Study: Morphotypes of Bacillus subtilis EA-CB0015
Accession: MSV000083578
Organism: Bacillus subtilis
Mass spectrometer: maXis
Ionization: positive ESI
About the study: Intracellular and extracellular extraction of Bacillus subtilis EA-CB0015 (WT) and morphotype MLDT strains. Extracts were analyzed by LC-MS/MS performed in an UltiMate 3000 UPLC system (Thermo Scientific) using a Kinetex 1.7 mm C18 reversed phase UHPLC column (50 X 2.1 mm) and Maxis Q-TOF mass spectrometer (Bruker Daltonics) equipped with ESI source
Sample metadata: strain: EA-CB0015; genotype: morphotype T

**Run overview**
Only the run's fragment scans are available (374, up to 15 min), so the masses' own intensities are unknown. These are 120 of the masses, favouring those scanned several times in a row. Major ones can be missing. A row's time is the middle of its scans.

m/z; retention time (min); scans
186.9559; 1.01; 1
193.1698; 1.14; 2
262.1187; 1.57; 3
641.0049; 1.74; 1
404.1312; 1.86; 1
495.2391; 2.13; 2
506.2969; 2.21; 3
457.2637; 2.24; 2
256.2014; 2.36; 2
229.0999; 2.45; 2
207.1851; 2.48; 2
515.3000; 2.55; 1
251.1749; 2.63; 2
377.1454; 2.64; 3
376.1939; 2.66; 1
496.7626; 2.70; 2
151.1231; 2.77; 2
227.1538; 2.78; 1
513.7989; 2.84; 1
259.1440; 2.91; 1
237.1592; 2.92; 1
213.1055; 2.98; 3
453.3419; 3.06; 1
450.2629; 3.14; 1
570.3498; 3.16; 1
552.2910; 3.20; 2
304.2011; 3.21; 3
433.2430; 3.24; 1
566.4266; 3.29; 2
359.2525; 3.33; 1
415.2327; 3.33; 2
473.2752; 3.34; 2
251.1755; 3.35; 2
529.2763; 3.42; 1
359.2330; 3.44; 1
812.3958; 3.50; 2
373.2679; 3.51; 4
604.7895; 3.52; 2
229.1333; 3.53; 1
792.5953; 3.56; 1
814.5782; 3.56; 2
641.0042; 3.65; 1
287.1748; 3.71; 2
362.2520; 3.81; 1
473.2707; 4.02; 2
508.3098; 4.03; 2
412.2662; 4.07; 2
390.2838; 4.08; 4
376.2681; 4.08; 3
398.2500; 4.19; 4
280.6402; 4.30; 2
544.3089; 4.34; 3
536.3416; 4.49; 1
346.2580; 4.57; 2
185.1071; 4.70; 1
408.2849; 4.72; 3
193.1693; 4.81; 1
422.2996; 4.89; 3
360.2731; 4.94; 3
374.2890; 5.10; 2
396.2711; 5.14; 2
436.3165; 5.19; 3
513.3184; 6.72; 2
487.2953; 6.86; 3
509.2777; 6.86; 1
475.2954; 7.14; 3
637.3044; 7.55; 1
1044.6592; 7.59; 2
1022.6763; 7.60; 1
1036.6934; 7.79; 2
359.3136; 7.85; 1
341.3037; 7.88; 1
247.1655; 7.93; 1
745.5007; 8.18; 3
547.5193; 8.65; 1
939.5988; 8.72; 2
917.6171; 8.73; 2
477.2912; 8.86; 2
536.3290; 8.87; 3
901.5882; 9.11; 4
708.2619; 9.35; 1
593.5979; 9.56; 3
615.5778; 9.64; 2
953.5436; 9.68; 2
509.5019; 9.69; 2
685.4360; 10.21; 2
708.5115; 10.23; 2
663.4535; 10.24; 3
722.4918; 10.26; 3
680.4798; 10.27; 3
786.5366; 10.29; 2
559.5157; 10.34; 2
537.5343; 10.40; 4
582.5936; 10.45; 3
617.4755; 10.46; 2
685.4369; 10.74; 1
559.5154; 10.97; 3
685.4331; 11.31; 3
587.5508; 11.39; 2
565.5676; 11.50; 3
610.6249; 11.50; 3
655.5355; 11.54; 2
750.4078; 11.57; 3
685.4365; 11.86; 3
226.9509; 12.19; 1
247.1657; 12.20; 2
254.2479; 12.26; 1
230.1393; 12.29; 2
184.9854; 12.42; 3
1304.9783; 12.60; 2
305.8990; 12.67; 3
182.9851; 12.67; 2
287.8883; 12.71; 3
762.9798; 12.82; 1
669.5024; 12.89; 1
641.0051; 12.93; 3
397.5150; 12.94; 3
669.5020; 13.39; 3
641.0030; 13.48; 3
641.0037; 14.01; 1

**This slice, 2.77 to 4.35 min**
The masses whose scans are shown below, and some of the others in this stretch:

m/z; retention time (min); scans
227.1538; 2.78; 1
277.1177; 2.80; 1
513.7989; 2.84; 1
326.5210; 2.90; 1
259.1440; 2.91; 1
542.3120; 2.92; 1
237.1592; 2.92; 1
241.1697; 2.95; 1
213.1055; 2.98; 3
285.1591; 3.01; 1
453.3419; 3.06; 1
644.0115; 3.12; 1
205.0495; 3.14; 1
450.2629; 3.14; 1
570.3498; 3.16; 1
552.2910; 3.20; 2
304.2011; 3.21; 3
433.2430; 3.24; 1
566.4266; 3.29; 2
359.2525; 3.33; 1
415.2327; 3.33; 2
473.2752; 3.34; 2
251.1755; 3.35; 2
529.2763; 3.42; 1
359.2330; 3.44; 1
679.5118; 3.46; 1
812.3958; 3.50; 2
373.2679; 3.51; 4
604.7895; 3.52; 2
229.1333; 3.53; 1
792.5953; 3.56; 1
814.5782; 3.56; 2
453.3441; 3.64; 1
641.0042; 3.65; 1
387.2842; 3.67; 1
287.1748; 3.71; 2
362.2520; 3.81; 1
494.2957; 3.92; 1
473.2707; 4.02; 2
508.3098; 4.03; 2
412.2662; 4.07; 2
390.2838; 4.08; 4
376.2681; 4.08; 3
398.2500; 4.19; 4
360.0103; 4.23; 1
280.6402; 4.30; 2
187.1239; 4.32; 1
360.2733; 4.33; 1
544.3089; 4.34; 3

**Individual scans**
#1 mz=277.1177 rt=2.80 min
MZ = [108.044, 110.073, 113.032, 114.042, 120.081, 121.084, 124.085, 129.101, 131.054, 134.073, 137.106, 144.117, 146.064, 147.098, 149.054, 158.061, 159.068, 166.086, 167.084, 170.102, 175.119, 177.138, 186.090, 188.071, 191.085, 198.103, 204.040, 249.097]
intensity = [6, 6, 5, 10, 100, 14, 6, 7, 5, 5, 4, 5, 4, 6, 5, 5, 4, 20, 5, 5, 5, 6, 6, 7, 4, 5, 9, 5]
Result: Ion C14H17N2O4+, likely [M+H]+ of C14H16N2O4; structure open. Estimated probability 0.86. Likely class: Carboxylic acids and derivatives.
Peak assignments: 108.044 = C6H6NO+; 120.081 = C8H10N+; 129.101 = C6H13N2O+; 158.061 = C10H8NO+; 166.086 = C9H12NO2+; 177.138 = C11H17N2+; 188.071 = C11H10NO2+
Chance of each structure for C14H18N2O5 [M+H-H2O]+: Glutamylphenylalanine, NC(CCC(=O)NC(Cc1ccccc1)C(=O)O)C(=O)O, p=13%; not listed, p=87%

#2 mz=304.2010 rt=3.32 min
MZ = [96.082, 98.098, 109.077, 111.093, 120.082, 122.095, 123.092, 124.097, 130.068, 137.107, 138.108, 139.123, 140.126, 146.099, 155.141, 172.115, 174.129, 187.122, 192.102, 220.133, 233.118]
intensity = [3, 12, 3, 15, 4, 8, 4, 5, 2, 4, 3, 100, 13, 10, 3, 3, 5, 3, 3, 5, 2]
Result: Ion C17H26N3O2+, likely [M+H]+ of C17H25N3O2; structure open. Estimated probability 0.83.
Peak assignments: 98.098 = C6H12N+; 111.093 = C6H11N2+; 120.082 = C8H10N+; 139.123 = C8H15N2+; 174.129 = C12H16N+; 220.133 = C13H18NO2+

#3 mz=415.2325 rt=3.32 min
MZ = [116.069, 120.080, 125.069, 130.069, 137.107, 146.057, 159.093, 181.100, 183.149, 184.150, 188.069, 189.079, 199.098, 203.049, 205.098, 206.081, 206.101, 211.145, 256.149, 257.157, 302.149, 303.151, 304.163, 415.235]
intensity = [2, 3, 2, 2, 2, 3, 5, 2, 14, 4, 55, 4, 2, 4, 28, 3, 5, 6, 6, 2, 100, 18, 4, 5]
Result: [M+H]+ of C22H30N4O4; a weak lead is CCC(C)C(N)C(=O)N1CCCC1C(=O)NC(Cc1c[nH]c2ccccc12)C(=O)O or something close to it. Estimated probability 0.52. Likely class: Carboxylic acids and derivatives.
Peak assignments: 159.093 = C10H11N2+; 183.149 = C10H19N2O+; 205.098 = C11H13N2O2+; 211.145 = C11H19N2O2+; 302.149 = C16H20N3O3+; 415.235 = C22H31N4O4+ precursor
Chance of each structure for C22H30N4O4 [M+H]+: CCC(C)C(N)C(=O)N1CCCC1C(=O)NC(Cc1c[nH]c2ccccc12)C(=O)O, p=24%; CC(C)CC(N)C(=O)N1CCCC1C(=O)NC(Cc1c[nH]c2ccccc12)C(=O)O, p=16%; not listed, p=60%

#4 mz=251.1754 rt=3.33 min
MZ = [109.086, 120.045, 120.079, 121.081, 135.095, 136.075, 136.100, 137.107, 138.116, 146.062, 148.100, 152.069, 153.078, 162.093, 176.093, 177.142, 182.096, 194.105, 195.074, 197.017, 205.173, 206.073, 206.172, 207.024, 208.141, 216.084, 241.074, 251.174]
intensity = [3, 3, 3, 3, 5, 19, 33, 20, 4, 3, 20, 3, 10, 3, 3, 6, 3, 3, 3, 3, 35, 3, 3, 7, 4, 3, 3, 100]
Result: Ion C14H23N2O2+, likely [M+H]+ of C14H22N2O2; structure open. Estimated probability 0.94.
Peak assignments: 120.045 = C7H6NO+; 136.075 = C8H10NO+; 137.107 = C8H13N2+; 251.174 = C14H23N2O2+ precursor

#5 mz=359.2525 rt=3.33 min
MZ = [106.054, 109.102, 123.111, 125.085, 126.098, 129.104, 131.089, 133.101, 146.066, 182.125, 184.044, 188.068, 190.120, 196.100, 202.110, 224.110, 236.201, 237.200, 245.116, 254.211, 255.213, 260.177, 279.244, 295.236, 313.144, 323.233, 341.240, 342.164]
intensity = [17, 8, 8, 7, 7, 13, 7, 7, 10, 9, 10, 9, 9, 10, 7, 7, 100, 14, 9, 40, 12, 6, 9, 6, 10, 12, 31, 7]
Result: Mass differences fit 2 H2O to 323.233. Low-mass fragments fit 129.104 C6H13N2O+, 109.102 C8H13+.

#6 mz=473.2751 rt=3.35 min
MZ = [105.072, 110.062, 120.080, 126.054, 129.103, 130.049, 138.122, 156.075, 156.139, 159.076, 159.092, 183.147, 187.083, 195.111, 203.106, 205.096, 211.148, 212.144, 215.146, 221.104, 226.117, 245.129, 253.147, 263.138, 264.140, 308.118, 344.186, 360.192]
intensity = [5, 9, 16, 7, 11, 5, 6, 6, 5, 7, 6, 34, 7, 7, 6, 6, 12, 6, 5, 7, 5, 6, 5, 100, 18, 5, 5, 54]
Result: Ion C25H37N4O5+, likely [M+H]+ of C25H36N4O5; structure open. Estimated probability 0.93. Likely class: Polypeptides. This scan alone may not settle the call.
Peak assignments: 120.080 = C8H10N+; 126.054 = C6H8NO2+; 129.103 = C6H13N2O+; 130.049 = C5H8NO3+; 156.139 = C9H18NO+; 159.076 = C6H11N2O3+; 159.092 = C10H11N2+; 187.083 = C6H11N4O3+; 203.106 = C13H15O2+; 211.148 = C16H19+; 212.144 = C15H18N+; 215.146 = C15H19O+; 221.104 = C10H13N4O2+; 245.129 = C14H17N2O2+; 253.147 = C15H17N4+; 344.186 = C20H26NO4+; 360.192 = C19H26N3O4+
Chance of each structure for C25H36N4O5 [M+H]+: CCC(C)C(N)C(=O)N1CCCC1C(=O)N1CCCC1C(=O)NC(Cc1ccccc1)C(=O)O (in silico), p=6%; CC(C)CC(N)C(=O)N1CCCC1C(=O)N1CCCC1C(=O)NC(Cc1ccccc1)C(=O)O (in silico), p=5%; not listed, p=89%

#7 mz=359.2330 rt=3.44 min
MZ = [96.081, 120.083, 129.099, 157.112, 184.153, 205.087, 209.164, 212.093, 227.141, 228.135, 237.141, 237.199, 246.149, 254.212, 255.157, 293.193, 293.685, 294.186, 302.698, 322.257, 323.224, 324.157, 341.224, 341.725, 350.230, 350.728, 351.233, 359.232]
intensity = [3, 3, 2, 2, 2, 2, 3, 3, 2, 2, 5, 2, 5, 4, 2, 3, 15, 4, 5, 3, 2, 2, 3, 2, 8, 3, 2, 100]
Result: Mass differences fit H2O to 341.224. Low-mass fragments fit 96.081 C6H10N+.

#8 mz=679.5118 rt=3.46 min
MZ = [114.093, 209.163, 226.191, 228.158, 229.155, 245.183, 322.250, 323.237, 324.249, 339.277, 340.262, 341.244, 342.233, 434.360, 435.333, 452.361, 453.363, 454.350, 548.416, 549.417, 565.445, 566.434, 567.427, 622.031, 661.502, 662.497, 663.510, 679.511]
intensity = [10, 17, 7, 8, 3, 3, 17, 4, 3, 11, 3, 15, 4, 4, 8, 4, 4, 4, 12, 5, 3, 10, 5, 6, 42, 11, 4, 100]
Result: Tentative composition C36H67N6O6+. Estimated probability 0.81.
Peak assignments: 114.093 = C6H12NO+; 226.191 = C12H24N3O+; 229.155 = C11H21N2O3+; 322.250 = C18H32N3O2+; 323.237 = C23H31O+; 324.249 = C14H34N3O5+; 339.277 = C18H35N4O2+; 434.360 = C22H48N3O5+; 452.361 = C24H46N5O3+; 453.363 = C21H49N4O6+; 454.350 = C26H48NO5+; 548.416 = C30H54N5O4+; 661.502 = C36H65N6O5+; 679.511 = C36H67N6O6+ precursor

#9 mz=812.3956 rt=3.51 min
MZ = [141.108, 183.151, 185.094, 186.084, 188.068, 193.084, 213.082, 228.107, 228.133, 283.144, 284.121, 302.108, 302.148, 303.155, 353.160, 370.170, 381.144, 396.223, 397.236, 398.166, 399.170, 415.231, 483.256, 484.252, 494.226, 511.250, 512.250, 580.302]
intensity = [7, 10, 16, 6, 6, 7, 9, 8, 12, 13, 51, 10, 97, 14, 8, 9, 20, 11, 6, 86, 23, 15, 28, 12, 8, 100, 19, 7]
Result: Ion C38H54N9O11+, likely [M+H]+ of C38H53N9O11; structure open. Estimated probability 0.74.
Peak assignments: 183.151 = C10H19N2O+; 185.094 = C8H13N2O3+

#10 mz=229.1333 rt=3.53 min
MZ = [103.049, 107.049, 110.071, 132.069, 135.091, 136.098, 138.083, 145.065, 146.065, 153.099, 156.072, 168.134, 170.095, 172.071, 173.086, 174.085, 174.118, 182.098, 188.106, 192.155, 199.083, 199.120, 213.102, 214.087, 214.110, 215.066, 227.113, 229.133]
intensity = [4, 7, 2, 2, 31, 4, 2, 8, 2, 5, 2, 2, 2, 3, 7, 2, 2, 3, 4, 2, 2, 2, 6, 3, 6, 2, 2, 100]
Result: Ion C14H17N2O+, likely [M+H]+ of C14H16N2O; structure open. Estimated probability 0.83.
Peak assignments: 107.049 = C7H7O+; 135.091 = C8H11N2+; 145.065 = C10H9O+; 182.098 = C13H12N+; 213.102 = C13H13N2O+; 229.133 = C14H17N2O+ precursor

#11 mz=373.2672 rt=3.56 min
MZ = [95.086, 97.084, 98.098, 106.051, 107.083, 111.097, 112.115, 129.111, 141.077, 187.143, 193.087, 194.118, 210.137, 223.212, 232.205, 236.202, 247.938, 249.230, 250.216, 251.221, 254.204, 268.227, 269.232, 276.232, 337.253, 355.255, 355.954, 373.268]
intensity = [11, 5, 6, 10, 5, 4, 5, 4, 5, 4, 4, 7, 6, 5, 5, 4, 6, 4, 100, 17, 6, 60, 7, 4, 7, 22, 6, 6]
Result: Tentative composition C19H37N2O5+. This scan alone may not settle the call. Estimated probability 0.67.
Peak assignments: 95.086 = C7H11+; 106.051 = C3H8NO3+; 107.083 = C3H11N2O2+; 193.087 = C11H13O3+; 194.118 = C11H16NO2+; 232.205 = C16H26N+; 236.202 = C15H26NO+; 250.216 = C16H28NO+; 268.227 = C16H30NO2+; 276.232 = C18H30NO+; 373.268 = C19H37N2O5+ precursor
Chance of each structure for C19H36N2O5 [M+H]+: Lipoxamycin, CC(C)CCCC(=O)CCCCCCC(=O)CCN(O)C(=O)C(N)CO, p=24%; CCCCCCCCCCCCCC(=O)NCC(=O)NC(CO)C(=O)O, p=9%; 2-amino-N-(3,10-dioxohexadecyl)-N,3-dihydroxypropanamide, CCCCCCC(=O)CCCCCCC(=O)CCN(O)C(=O)C(N)CO, p=3%; not listed, p=64%

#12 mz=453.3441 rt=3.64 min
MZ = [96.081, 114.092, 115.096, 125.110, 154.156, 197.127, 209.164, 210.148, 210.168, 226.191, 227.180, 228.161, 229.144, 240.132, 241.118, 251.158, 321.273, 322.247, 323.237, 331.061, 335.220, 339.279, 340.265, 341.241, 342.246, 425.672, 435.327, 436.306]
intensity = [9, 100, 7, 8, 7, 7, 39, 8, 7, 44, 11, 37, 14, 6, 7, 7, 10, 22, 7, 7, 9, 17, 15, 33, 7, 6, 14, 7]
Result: The ion is C24H45N4O4+. Estimated probability 0.96. Likely class: Lactams. This scan alone may not settle the call.
Peak assignments: 96.081 = C6H10N+; 114.092 = C6H12NO+; 209.164 = C12H21N2O+; 226.191 = C12H24N3O+; 227.180 = C17H23+; 228.161 = C12H22NO3+; 241.118 = C11H17N2O4+; 321.273 = C16H37N2O4+; 322.247 = C18H32N3O2+; 335.220 = C20H31O4+; 340.265 = C23H34NO+; 341.241 = C18H33N2O4+

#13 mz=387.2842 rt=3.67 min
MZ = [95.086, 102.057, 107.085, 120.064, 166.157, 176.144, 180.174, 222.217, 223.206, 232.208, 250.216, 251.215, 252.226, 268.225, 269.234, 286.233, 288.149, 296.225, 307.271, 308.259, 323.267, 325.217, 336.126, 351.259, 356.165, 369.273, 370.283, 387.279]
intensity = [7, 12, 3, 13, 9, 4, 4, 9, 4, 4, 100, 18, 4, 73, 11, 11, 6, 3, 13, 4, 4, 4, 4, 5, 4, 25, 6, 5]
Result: Ion C20H39N2O5+, likely [M+H]+ of C20H38N2O5; structure open. This scan alone may not settle the call. Estimated probability 0.90.
Peak assignments: 95.086 = C7H11+; 102.057 = C4H8NO2+; 176.144 = C12H18N+; 223.206 = C15H27O+; 250.216 = C16H28NO+; 251.215 = C15H27N2O+; 308.259 = C19H34NO2+; 369.273 = C20H37N2O4+

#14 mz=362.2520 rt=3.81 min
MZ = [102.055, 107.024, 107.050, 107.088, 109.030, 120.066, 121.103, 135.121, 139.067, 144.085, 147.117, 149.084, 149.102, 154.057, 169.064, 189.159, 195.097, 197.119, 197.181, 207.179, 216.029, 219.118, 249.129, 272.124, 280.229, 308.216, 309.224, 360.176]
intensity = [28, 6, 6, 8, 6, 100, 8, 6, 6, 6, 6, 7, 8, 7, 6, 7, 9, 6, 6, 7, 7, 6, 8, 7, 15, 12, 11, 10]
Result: The ion is C18H36NO6+. This scan alone may not settle the call. Estimated probability 0.90.
Peak assignments: 102.055 = C4H8NO2+; 107.050 = C7H7O+; 120.066 = C4H10NO3+; 147.117 = C11H15+; 169.064 = C12H9O+; 197.119 = C11H17O3+; 280.229 = C17H30NO2+
Chance of each structure for C18H35NO6 [M+H]+: Broussonetine F, O=C(CCCCO)CCCCCCCC(O)C1NC(CO)C(O)C1O, p=11%; Broussonetine E, O=C(CCCO)CCCCCCCCC(O)C1NC(CO)C(O)C1O, p=3%; not listed, p=86%

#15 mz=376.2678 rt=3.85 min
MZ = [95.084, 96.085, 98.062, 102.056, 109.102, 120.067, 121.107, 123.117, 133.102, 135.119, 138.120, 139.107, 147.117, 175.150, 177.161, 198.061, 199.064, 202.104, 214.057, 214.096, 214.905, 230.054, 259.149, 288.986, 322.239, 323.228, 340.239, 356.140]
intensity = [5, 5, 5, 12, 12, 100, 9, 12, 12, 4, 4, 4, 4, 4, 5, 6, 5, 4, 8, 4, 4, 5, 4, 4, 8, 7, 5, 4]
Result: Ion C19H38NO6+, likely [M+H]+ of C19H37NO6; structure open. This scan alone may not settle the call. Estimated probability 0.91.
Peak assignments: 102.056 = C4H8NO2+; 109.102 = C8H13+; 120.067 = C4H10NO3+; 123.117 = C9H15+; 133.102 = C10H13+; 135.119 = C10H15+; 147.117 = C11H15+; 175.150 = C13H19+; 322.239 = C19H32NO3+

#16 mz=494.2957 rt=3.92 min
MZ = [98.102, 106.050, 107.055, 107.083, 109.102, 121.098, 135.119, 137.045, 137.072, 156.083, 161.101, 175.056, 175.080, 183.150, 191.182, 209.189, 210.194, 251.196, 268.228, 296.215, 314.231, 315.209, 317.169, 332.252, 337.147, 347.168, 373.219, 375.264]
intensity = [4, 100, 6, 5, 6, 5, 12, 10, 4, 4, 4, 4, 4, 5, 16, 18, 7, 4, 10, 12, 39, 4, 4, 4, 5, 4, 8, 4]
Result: Tentative composition C23H44NO10+. Estimated probability 0.59.
Peak assignments: 106.050 = C3H8NO3+; 109.102 = C8H13+; 137.045 = C4H9O5+; 209.189 = C14H25O+; 268.228 = C16H30NO2+; 314.231 = C17H32NO4+; 337.147 = C14H25O9+; 347.168 = C16H27O8+

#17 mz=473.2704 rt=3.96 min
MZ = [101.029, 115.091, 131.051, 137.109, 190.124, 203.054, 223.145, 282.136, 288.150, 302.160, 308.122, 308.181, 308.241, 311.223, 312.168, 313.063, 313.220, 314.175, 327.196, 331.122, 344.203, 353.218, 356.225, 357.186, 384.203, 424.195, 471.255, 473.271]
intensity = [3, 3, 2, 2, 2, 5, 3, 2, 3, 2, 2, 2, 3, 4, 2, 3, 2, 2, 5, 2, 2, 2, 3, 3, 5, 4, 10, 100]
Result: Low-mass fragments fit 137.109 C8H13N2+.

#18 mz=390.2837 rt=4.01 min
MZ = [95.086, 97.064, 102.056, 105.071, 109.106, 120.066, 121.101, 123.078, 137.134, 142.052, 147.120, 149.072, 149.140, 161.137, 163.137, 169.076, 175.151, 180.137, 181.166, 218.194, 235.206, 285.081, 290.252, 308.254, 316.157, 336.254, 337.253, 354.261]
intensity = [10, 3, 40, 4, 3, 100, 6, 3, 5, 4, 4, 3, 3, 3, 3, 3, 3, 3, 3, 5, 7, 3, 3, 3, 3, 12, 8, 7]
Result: Ion C20H40NO6+, likely [M+H]+ of C20H39NO6; structure open. Estimated probability 0.83.
Peak assignments: 95.086 = C7H11+; 102.056 = C4H8NO2+; 105.071 = C8H9+; 120.066 = C4H10NO3+; 121.101 = C9H13+; 137.134 = C10H17+; 142.052 = C6H8NO3+; 336.254 = C20H34NO3+

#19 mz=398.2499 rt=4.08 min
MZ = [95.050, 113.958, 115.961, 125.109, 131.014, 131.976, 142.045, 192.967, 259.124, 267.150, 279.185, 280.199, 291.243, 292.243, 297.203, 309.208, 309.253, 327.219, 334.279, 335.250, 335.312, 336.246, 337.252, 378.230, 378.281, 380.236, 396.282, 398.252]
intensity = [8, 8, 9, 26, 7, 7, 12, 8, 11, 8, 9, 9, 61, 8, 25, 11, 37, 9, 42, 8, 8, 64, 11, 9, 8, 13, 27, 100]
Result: The ion is C19H37NNaO6+. Another ion of the same compound would help confirm this.

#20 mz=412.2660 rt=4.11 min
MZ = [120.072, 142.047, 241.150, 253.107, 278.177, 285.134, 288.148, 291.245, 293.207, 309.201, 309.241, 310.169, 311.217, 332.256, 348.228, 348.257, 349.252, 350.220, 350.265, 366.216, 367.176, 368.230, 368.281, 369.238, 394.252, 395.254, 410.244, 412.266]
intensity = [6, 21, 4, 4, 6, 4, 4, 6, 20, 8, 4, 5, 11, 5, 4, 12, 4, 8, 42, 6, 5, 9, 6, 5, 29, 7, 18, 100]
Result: Comes out with scan 18, and together they fit one molecule, C20H39NO6, as [M+H]+ there and [M+Na]+ here. The ion is then C20H39NNaO6+.

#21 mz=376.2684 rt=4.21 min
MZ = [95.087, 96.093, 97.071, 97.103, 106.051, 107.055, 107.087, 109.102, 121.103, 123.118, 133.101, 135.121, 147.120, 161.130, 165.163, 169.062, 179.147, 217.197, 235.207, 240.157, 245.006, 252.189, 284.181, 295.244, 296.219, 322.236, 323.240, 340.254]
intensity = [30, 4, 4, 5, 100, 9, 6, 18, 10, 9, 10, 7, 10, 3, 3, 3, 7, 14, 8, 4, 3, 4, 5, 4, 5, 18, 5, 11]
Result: Ion C19H38NO6+, likely [M+H]+ of C19H37NO6; structure open. This scan alone may not settle the call. Estimated probability 0.85.
Peak assignments: 106.051 = C3H8NO3+; 107.087 = C8H11+; 109.102 = C8H13+; 123.118 = C9H15+; 133.101 = C10H13+; 217.197 = C16H25+; 235.207 = C16H27O+

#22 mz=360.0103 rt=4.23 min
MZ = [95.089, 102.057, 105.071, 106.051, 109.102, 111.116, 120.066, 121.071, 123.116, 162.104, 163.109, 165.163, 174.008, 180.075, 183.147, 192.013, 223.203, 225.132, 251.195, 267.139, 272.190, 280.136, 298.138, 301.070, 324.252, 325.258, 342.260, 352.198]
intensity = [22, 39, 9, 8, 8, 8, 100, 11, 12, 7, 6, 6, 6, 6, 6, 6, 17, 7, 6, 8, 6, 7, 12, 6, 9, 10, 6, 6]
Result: Low-mass fragments fit 111.116 C8H15+, 109.102 C8H13+, 105.071 C8H9+, 102.057 C4H8NO2+.

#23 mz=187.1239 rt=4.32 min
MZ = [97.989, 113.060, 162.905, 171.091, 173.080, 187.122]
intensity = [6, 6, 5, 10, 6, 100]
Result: The ion is C12H15N2+. This scan alone may not settle the call.

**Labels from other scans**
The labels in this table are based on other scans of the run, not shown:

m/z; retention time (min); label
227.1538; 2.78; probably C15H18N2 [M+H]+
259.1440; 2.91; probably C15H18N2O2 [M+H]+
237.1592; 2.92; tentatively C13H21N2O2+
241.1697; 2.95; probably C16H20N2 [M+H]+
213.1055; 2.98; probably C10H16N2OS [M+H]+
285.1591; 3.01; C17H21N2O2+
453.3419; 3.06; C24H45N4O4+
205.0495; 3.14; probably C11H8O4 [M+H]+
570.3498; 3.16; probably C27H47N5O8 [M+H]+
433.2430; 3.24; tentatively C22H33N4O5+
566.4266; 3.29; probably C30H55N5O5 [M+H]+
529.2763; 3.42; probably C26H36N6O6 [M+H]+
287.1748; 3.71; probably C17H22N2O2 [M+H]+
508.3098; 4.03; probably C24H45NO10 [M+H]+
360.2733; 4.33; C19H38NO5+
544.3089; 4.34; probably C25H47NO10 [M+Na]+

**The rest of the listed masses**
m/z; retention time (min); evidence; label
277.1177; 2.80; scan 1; probably C14H16N2O4 [M+H]+
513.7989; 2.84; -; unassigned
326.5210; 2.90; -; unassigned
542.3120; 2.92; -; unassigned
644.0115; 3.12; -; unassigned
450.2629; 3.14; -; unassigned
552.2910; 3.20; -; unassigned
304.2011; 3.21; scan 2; probably C17H25N3O2 [M+H]+
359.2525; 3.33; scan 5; unassigned
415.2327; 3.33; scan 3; tentatively CCC(C)C(N)C(=O)N1CCCC1C(=O)NC(Cc1c[nH]c2ccccc12)C(=O)O or an isomer, C22H30N4O4 [M+H]+
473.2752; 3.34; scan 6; probably C25H36N4O5 [M+H]+
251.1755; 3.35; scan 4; probably C14H22N2O2 [M+H]+
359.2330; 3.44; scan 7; unassigned
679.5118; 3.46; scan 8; tentatively C36H67N6O6+
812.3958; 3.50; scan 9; probably C38H53N9O11 [M+H]+
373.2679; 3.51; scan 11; tentatively C19H37N2O5+
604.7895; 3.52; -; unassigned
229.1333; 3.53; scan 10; probably C14H16N2O [M+H]+
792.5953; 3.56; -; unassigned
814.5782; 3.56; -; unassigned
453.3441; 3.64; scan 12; probably C24H45N4O4+
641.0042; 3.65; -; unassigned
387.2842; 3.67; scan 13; probably C20H38N2O5 [M+H]+
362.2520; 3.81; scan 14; probably C18H36NO6+
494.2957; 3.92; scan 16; tentatively C23H44NO10+
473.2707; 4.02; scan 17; unassigned
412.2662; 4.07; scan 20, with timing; probably [M+Na]+ of the molecule that gives 390.2838 (C20H39NO6)
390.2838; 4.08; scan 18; probably C20H39NO6 [M+H]+
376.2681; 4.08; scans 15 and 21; probably C19H37NO6 [M+H]+
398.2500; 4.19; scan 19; probably C19H37NNaO6+
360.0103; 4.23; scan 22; unassigned
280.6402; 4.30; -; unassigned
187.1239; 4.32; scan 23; probably C12H15N2+

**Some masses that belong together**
- At 4.08 min, 2 masses probably come from one molecule, C20H39NO6: 390.2838 [M+H]+ and 412.2662 [M+Na]+.